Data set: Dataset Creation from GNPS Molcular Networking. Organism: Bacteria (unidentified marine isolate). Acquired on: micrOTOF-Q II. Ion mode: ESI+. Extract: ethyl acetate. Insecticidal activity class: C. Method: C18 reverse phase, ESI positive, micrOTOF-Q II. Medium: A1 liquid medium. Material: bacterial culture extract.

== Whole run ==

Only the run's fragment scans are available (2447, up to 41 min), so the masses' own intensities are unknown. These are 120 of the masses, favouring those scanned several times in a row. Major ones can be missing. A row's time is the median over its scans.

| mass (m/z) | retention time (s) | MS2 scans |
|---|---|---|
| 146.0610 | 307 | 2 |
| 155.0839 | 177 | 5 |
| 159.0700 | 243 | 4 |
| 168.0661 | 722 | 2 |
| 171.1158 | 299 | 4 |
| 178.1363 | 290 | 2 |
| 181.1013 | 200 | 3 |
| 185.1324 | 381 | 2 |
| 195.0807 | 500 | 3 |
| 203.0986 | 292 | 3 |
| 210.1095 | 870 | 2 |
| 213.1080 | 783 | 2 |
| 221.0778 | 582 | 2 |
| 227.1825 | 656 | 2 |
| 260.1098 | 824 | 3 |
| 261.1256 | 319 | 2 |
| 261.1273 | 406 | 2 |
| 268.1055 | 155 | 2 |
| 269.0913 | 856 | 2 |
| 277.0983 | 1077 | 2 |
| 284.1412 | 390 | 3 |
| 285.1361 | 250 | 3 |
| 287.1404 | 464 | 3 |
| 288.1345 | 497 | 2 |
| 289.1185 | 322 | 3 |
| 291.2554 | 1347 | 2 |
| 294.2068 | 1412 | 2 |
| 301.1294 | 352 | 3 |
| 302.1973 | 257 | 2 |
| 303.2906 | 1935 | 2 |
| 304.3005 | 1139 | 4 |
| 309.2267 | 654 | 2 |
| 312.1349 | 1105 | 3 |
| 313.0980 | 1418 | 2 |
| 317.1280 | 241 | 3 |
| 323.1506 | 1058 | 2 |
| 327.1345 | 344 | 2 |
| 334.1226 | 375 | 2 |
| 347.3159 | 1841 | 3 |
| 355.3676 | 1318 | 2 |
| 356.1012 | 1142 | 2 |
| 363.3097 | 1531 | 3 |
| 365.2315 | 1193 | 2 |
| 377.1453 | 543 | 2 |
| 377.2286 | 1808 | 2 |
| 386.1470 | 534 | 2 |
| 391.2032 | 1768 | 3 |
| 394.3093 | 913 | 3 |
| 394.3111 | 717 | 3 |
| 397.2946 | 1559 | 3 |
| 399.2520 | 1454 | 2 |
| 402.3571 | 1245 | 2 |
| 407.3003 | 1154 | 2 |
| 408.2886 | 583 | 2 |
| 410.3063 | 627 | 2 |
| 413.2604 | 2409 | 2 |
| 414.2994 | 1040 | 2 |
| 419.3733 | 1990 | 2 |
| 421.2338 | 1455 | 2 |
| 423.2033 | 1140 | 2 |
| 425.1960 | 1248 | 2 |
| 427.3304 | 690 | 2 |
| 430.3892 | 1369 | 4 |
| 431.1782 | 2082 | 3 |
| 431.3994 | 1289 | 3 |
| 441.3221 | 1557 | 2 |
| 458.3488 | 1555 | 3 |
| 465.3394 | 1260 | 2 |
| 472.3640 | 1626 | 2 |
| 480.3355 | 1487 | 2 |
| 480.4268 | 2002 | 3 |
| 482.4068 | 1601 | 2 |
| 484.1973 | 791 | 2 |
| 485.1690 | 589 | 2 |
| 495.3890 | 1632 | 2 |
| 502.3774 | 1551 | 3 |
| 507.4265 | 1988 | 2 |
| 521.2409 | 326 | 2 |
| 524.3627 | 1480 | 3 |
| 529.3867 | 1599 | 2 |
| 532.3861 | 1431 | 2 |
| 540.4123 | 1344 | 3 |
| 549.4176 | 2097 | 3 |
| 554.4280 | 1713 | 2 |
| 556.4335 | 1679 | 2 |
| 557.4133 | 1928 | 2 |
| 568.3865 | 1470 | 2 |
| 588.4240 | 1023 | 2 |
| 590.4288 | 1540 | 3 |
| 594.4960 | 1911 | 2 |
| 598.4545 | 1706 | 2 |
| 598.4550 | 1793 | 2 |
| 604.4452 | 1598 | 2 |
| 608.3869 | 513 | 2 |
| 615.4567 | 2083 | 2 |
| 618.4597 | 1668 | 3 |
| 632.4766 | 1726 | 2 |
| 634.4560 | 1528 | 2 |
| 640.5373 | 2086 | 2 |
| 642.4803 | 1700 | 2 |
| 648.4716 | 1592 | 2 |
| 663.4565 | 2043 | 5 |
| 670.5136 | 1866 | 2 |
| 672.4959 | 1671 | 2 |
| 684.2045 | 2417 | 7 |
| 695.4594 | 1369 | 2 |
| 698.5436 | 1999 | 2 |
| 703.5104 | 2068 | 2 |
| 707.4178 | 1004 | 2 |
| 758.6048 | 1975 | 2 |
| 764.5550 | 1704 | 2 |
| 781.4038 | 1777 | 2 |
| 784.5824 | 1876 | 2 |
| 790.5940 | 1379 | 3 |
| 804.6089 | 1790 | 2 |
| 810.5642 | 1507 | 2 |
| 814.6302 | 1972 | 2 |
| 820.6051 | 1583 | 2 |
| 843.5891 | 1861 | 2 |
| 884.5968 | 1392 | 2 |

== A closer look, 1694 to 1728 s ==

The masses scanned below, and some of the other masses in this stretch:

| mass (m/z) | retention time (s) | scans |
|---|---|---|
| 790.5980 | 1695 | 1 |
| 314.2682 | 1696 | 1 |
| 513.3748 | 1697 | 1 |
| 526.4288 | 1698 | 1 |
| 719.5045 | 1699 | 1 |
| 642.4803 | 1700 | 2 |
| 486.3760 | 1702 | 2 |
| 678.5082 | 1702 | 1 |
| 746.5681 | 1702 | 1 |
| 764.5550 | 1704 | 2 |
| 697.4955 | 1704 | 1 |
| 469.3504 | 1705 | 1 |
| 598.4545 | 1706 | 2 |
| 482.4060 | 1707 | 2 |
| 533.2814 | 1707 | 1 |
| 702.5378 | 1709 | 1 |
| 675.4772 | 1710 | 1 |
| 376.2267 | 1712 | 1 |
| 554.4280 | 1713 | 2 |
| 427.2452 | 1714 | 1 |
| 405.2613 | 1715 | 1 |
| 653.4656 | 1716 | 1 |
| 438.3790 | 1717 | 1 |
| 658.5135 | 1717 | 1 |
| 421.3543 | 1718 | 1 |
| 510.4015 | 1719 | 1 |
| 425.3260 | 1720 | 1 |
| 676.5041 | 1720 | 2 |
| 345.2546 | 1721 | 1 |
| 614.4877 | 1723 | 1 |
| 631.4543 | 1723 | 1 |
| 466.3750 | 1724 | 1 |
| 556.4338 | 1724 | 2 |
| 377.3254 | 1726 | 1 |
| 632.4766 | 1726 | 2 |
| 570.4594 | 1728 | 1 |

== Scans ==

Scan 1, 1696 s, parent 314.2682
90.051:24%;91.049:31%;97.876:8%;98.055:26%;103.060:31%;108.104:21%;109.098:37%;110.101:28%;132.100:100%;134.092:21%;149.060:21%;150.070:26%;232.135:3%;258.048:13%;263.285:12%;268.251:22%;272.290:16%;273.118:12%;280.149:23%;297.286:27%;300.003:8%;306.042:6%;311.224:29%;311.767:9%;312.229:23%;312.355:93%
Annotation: Tentative composition C18H36NO3+. Some main peaks are unassigned, so the spectrum may be mixed.

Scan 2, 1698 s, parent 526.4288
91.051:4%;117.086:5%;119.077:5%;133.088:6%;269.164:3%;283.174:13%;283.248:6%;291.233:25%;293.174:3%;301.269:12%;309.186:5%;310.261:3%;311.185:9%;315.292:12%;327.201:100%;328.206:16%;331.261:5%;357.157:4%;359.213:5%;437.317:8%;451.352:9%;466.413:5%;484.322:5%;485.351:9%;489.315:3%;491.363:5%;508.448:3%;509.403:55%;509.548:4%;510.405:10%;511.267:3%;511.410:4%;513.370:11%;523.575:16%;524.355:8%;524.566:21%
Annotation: Likely formula C27H56O8 ([M+NH4]+, ion C27H60NO8+). This scan alone may not settle the call. Confidence 0.83.
Peak assignments: 283.174: C12H27O7+ | 327.201: C14H31O8+ | 509.403: C27H57O8+
Possible structures for C27H56O8 [M+NH4]+ (probability): CCCCCCCCCCCC(C)OCCOCCOCCOCCOCCOCCOCCO (in silico) 0.07 | CCCCCCCC(CCCCC)OCCOCCOCCOCCOCCOCCOCCO 0.04 | CCCCCCCCC(CCCC)OCCOCCOCCOCCOCCOCCOCCO 0.03 | CCCCCCC(CCCCCC)OCCOCCOCCOCCOCCOCCOCCO (in silico) 0.03 | something else 0.83

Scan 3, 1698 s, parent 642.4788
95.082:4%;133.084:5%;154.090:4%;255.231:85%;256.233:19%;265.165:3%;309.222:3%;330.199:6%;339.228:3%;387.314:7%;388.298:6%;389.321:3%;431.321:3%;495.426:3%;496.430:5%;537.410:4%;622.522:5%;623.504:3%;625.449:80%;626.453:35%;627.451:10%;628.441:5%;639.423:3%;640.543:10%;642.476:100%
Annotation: Tentatively CCCCCCCCCCCCCC(=O)OCCOCCOCCOCCOCCOCCOCCOCCOCCO or a related isomer (C32H64O11, [M+NH4]+). Confidence 0.61.
Peak assignments: 133.084: C6H13O3+ | 255.231: C16H31O2+ | 496.430: C30H58NO4+ | 625.449: C32H65O11+ | 642.476: C32H68NO11+ precursor

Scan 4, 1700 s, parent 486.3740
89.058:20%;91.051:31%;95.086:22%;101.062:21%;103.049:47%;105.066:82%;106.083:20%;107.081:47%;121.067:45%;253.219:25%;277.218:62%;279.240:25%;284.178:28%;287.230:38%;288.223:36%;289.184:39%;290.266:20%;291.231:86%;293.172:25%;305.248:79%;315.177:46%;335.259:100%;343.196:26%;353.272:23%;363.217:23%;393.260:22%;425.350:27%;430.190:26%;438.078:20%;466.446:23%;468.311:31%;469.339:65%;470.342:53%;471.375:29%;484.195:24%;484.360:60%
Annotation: Low-mass fragments fit 95.086 C7H11+, 89.058 C4H9O2+.

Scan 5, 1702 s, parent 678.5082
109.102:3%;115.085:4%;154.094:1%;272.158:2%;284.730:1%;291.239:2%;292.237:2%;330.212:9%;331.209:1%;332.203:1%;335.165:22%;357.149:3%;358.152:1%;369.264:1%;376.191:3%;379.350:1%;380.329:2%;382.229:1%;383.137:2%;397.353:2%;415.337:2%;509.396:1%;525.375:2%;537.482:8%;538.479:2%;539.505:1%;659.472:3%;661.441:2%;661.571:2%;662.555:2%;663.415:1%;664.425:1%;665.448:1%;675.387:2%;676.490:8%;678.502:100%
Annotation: PE 31:0, C36H72NO8P, [M+H]+; phosphatidylethanolamine by its class-specific fragments.
Peak assignments: 109.102: C8H13+ | 272.158: C10H27NO5P+ | 369.264: C21H37O5+ | 380.329: C20H47NO3P+ | 382.229: C17H37NO6P+ | 415.337: C24H47O5+ | 509.396: C27H58O6P+ | 537.482: C34H65O4+ | 538.479: C33H64NO4+ | 539.505: C34H67O4+ | 678.502: C36H73NO8P+ precursor

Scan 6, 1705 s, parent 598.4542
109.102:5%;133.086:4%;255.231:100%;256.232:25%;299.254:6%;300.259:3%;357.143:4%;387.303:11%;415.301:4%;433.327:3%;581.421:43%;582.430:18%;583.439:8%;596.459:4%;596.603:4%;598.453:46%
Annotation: Tentatively CCCCCCCCCCCCCC(=O)OCCOCCOCCOCCOCCOCCOCCOCCO or a related isomer (C30H60O10, [M+NH4]+). Confidence 0.51.
Peak assignments: 109.102: C8H13+ | 133.086: C6H13O3+ | 255.231: C16H31O2+ | 299.254: C18H35O3+ | 581.421: C30H61O10+ | 598.453: C30H64NO10+ precursor
Possible structures for C30H60O10 [M+NH4]+ (probability): CCCCCCCCCCCCCC(=O)OCCOCCOCCOCCOCCOCCOCCOCCO 0.42 | something else 0.58

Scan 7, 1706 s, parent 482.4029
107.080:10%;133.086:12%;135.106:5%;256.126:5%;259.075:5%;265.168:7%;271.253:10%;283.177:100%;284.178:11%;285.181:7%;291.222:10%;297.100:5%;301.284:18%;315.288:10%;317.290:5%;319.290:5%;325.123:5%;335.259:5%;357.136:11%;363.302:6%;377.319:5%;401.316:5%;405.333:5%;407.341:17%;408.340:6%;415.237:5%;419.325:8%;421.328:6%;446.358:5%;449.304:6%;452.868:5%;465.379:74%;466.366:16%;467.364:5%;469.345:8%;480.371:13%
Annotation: The ion is C25H56NO7+. This scan alone may not settle the call.

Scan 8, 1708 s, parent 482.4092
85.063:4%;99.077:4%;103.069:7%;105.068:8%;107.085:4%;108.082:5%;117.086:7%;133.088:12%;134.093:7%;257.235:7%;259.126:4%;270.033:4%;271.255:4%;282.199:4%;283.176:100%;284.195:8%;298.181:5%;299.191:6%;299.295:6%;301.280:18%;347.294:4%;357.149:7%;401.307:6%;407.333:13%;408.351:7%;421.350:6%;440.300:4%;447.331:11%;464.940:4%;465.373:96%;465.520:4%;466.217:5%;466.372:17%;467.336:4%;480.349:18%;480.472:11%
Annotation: Likely formula C25H52O7 ([M+NH4]+, ion C25H56NO7+). This scan alone may not settle the call. Confidence 0.83.
Peak assignments: 105.068: C8H9+ | 107.085: C8H11+ | 283.176: C12H27O7+ | 298.181: C12H28NO7+ | 407.333: C22H47O6+ | 421.350: C23H49O6+ | 465.373: C25H53O7+ | 466.372: C24H52NO7+
Possible structures for C25H52O7 [M+NH4]+ (probability): CCCCCCCCCCCCCOCCOCCOCCOCCOCCOCCO 0.27 | CCCCCCCCCCCC(C)OCCOCCOCCOCCOCCOCCO (in silico) 0.04 | CCCCCCC(CCCCC)COCCOCCOCCOCCOCCOCCO 0.03 | something else 0.66

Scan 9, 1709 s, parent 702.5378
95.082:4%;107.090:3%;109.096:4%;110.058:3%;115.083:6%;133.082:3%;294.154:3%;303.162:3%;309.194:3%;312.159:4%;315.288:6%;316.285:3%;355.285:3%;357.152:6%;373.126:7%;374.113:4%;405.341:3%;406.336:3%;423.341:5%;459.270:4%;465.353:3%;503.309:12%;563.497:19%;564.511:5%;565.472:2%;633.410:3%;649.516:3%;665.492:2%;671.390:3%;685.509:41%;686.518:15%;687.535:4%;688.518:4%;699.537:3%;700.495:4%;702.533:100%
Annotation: Tentative composition C35H76NO12+. This spectrum alone may not be enough to confirm it.

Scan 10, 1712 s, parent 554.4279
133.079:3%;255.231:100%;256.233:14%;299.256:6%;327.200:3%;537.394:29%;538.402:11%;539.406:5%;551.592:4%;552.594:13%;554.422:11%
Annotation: Likely formula C28H56O9 ([M+NH4]+, ion C28H60NO9+). Confidence 0.96.
Peak assignments: 255.231: C16H31O2+ | 299.256: C18H35O3+ | 537.394: C28H57O9+ | 554.422: C28H60NO9+ precursor
Possible structures for C28H56O9 [M+NH4]+ (probability): CCCCCCCCCCCCCC(=O)OCCOCCOCCOCCOCCOCCOCCO 0.50 | something else 0.50

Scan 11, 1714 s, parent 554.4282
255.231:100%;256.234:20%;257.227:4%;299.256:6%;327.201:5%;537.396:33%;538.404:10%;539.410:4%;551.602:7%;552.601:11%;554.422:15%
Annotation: Likely formula C28H56O9 ([M+NH4]+, ion C28H60NO9+). Confidence 0.96.
Peak assignments: 255.231: C16H31O2+ | 299.256: C18H35O3+ | 327.201: C14H31O8+ | 537.396: C28H57O9+ | 554.422: C28H60NO9+ precursor
Possible structures for C28H56O9 [M+NH4]+ (probability): CCCCCCCCCCCCCC(=O)OCCOCCOCCOCCOCCOCCOCCO 0.50 | something else 0.50

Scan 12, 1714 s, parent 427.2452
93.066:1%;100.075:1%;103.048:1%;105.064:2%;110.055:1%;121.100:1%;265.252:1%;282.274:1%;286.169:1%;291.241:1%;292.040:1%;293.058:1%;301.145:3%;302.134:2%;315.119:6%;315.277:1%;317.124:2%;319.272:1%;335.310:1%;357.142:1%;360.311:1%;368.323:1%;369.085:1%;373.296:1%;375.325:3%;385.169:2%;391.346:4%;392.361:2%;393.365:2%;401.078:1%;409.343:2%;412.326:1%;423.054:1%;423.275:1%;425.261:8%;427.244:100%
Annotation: Low-mass fragments fit 105.064 C3H9N2O2+, 103.048 C3H7N2O2+.

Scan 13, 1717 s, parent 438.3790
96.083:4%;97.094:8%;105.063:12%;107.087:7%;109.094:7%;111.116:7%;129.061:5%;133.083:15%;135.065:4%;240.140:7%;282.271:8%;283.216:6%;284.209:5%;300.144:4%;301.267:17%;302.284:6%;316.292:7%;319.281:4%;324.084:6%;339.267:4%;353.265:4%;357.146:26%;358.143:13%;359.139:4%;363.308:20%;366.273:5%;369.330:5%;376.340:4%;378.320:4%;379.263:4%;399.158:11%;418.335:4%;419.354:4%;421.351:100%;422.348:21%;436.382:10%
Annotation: The ion is C23H52NO6+. This scan alone may not settle the call. Confidence 0.91.
Peak assignments: 107.087: C8H11+ | 111.116: C8H15+ | 240.140: C9H22NO6+ | 319.281: C18H39O4+ | 363.308: C20H43O5+ | 421.351: C23H49O6+ | 422.348: C22H48NO6+

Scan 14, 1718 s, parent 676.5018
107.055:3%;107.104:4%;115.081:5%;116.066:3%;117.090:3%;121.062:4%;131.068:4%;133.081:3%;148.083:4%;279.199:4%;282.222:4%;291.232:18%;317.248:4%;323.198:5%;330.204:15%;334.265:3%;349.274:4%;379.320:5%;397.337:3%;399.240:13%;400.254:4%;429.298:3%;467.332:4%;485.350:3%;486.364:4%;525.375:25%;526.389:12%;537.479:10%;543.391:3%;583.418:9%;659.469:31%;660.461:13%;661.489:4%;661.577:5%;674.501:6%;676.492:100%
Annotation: Tentative composition C36H70NO10+. This scan alone may not settle the call. Confidence 0.71.
Peak assignments: 117.090: C6H13O2+ | 131.068: C6H11O3+ | 282.222: C20H28N+ | 291.232: C19H31O2+ | 317.248: C21H33O2+ | 323.198: C22H27O2+ | 330.204: C20H28NO3+ | 349.274: C22H37O3+ | 379.320: C24H43O3+ | 400.254: C17H38NO9+ | 485.350: C27H49O7+ | 526.389: C26H56NO9+ | 537.479: C34H65O4+ | 543.391: C30H55O8+ | 583.418: C33H59O8+ | 659.469: C36H67O10+ | 660.461: C35H66NO10+ | 676.492: C36H70NO10+ precursor

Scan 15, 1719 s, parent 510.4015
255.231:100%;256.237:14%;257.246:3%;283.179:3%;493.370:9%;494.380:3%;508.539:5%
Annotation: Tentatively CCCCCCCCCCCCCC(=O)OCCOCCOCCOCCOCCOCCO or a related isomer (C26H52O8, [M+NH4]+). Confidence 0.57. Class: Fatty Acyls.
Peak assignments: 255.231: C16H31O2+ | 493.370: C26H53O8+

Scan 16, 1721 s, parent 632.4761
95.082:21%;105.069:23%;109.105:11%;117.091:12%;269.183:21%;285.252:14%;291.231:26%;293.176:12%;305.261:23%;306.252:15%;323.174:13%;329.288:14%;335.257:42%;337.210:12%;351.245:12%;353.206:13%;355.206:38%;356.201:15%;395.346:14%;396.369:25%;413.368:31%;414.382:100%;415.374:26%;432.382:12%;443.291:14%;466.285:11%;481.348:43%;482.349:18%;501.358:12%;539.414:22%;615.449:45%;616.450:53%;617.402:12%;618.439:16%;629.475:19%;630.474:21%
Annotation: Losses from the precursor: NH3 to 615.449.

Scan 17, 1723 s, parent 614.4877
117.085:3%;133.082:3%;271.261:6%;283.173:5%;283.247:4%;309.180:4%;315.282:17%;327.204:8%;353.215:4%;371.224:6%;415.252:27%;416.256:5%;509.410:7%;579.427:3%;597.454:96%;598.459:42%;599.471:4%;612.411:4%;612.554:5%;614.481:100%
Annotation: Likely formula C31H64O10 ([M+NH4]+, ion C31H68NO10+). Confidence 0.93.
Peak assignments: 271.261: C17H35O2+ | 283.173: C12H27O7+ | 371.224: C16H35O9+ | 415.252: C18H39O10+ | 597.454: C31H65O10+ | 614.481: C31H68NO10+ precursor

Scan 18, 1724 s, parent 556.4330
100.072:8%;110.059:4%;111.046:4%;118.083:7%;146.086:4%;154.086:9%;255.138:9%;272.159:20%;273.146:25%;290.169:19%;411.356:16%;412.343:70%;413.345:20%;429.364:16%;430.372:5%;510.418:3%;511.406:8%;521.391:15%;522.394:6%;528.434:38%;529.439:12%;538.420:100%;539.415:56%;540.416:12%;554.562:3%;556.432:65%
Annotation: Losses from the precursor: H2O to 538.420, CO to 528.434, H2O + NH3 to 521.391.

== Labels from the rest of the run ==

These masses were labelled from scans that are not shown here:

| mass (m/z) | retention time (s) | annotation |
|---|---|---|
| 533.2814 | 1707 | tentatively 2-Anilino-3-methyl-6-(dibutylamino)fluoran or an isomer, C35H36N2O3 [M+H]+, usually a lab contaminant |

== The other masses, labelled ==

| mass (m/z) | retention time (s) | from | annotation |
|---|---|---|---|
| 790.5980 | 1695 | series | probably a PEG-type polymer or detergent, in a series 44.026 Da apart in neutral mass |
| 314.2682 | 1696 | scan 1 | tentatively C18H36NO3+ (the spectrum may be mixed) |
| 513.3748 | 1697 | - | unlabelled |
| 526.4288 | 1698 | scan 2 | probably C27H56O8 [M+NH4]+, in a PEG-type series, so probably a contaminant |
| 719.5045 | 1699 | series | probably a PEG-type polymer or detergent, in a series 44.026 Da apart in neutral mass |
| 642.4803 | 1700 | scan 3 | tentatively CCCCCCCCCCCCCC(=O)OCCOCCOCCOCCOCCOCCOCCOCCOCCO or an isomer, C32H64O11 [M+NH4]+, usually a lab contaminant |
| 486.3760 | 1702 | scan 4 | unlabelled |
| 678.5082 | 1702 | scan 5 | PE 31:0, C36H72NO8P [M+H]+ |
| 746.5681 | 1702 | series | probably a PEG-type polymer or detergent, in a series 44.026 Da apart in neutral mass |
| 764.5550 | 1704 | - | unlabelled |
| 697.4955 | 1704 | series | probably a PEG-type polymer or detergent, in a series 44.026 Da apart in neutral mass |
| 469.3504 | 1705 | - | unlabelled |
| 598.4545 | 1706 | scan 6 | tentatively CCCCCCCCCCCCCC(=O)OCCOCCOCCOCCOCCOCCOCCOCCO or an isomer, C30H60O10 [M+NH4]+, usually a lab contaminant |
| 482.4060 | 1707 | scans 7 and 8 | probably C25H52O7 [M+NH4]+, in a PEG-type series, so probably a contaminant |
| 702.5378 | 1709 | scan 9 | tentatively C35H76NO12+, in a PEG-type series, so probably a contaminant |
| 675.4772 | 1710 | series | probably a PEG-type polymer or detergent, in a series 44.026 Da apart in neutral mass |
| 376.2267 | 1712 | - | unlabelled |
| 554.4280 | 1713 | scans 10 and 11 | probably C28H56O9 [M+NH4]+, in a PEG-type series, so probably a contaminant |
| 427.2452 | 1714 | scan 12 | unlabelled |
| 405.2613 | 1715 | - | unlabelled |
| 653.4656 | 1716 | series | probably a PEG-type polymer or detergent, in a series 44.026 Da apart in neutral mass |
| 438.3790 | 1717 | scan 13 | probably C23H52NO6+, in a PEG-type series, so probably a contaminant |
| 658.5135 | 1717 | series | probably a PEG-type polymer or detergent, in a series 44.026 Da apart in neutral mass |
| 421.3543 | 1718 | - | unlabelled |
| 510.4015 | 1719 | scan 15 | tentatively CCCCCCCCCCCCCC(=O)OCCOCCOCCOCCOCCOCCO or an isomer, C26H52O8 [M+NH4]+, usually a lab contaminant |
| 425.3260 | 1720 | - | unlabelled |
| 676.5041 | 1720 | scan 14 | tentatively C36H70NO10+ |
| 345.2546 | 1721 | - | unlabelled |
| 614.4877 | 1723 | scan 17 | probably C31H64O10 [M+NH4]+ |
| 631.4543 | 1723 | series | probably a PEG-type polymer or detergent, in a series 44.026 Da apart in neutral mass |
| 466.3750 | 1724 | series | probably a PEG-type polymer or detergent, in a series 44.026 Da apart in neutral mass |
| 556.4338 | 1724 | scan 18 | unlabelled |
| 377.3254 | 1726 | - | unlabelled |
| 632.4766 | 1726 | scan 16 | unlabelled |
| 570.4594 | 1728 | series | probably a PEG-type polymer or detergent, in a series 44.026 Da apart in neutral mass |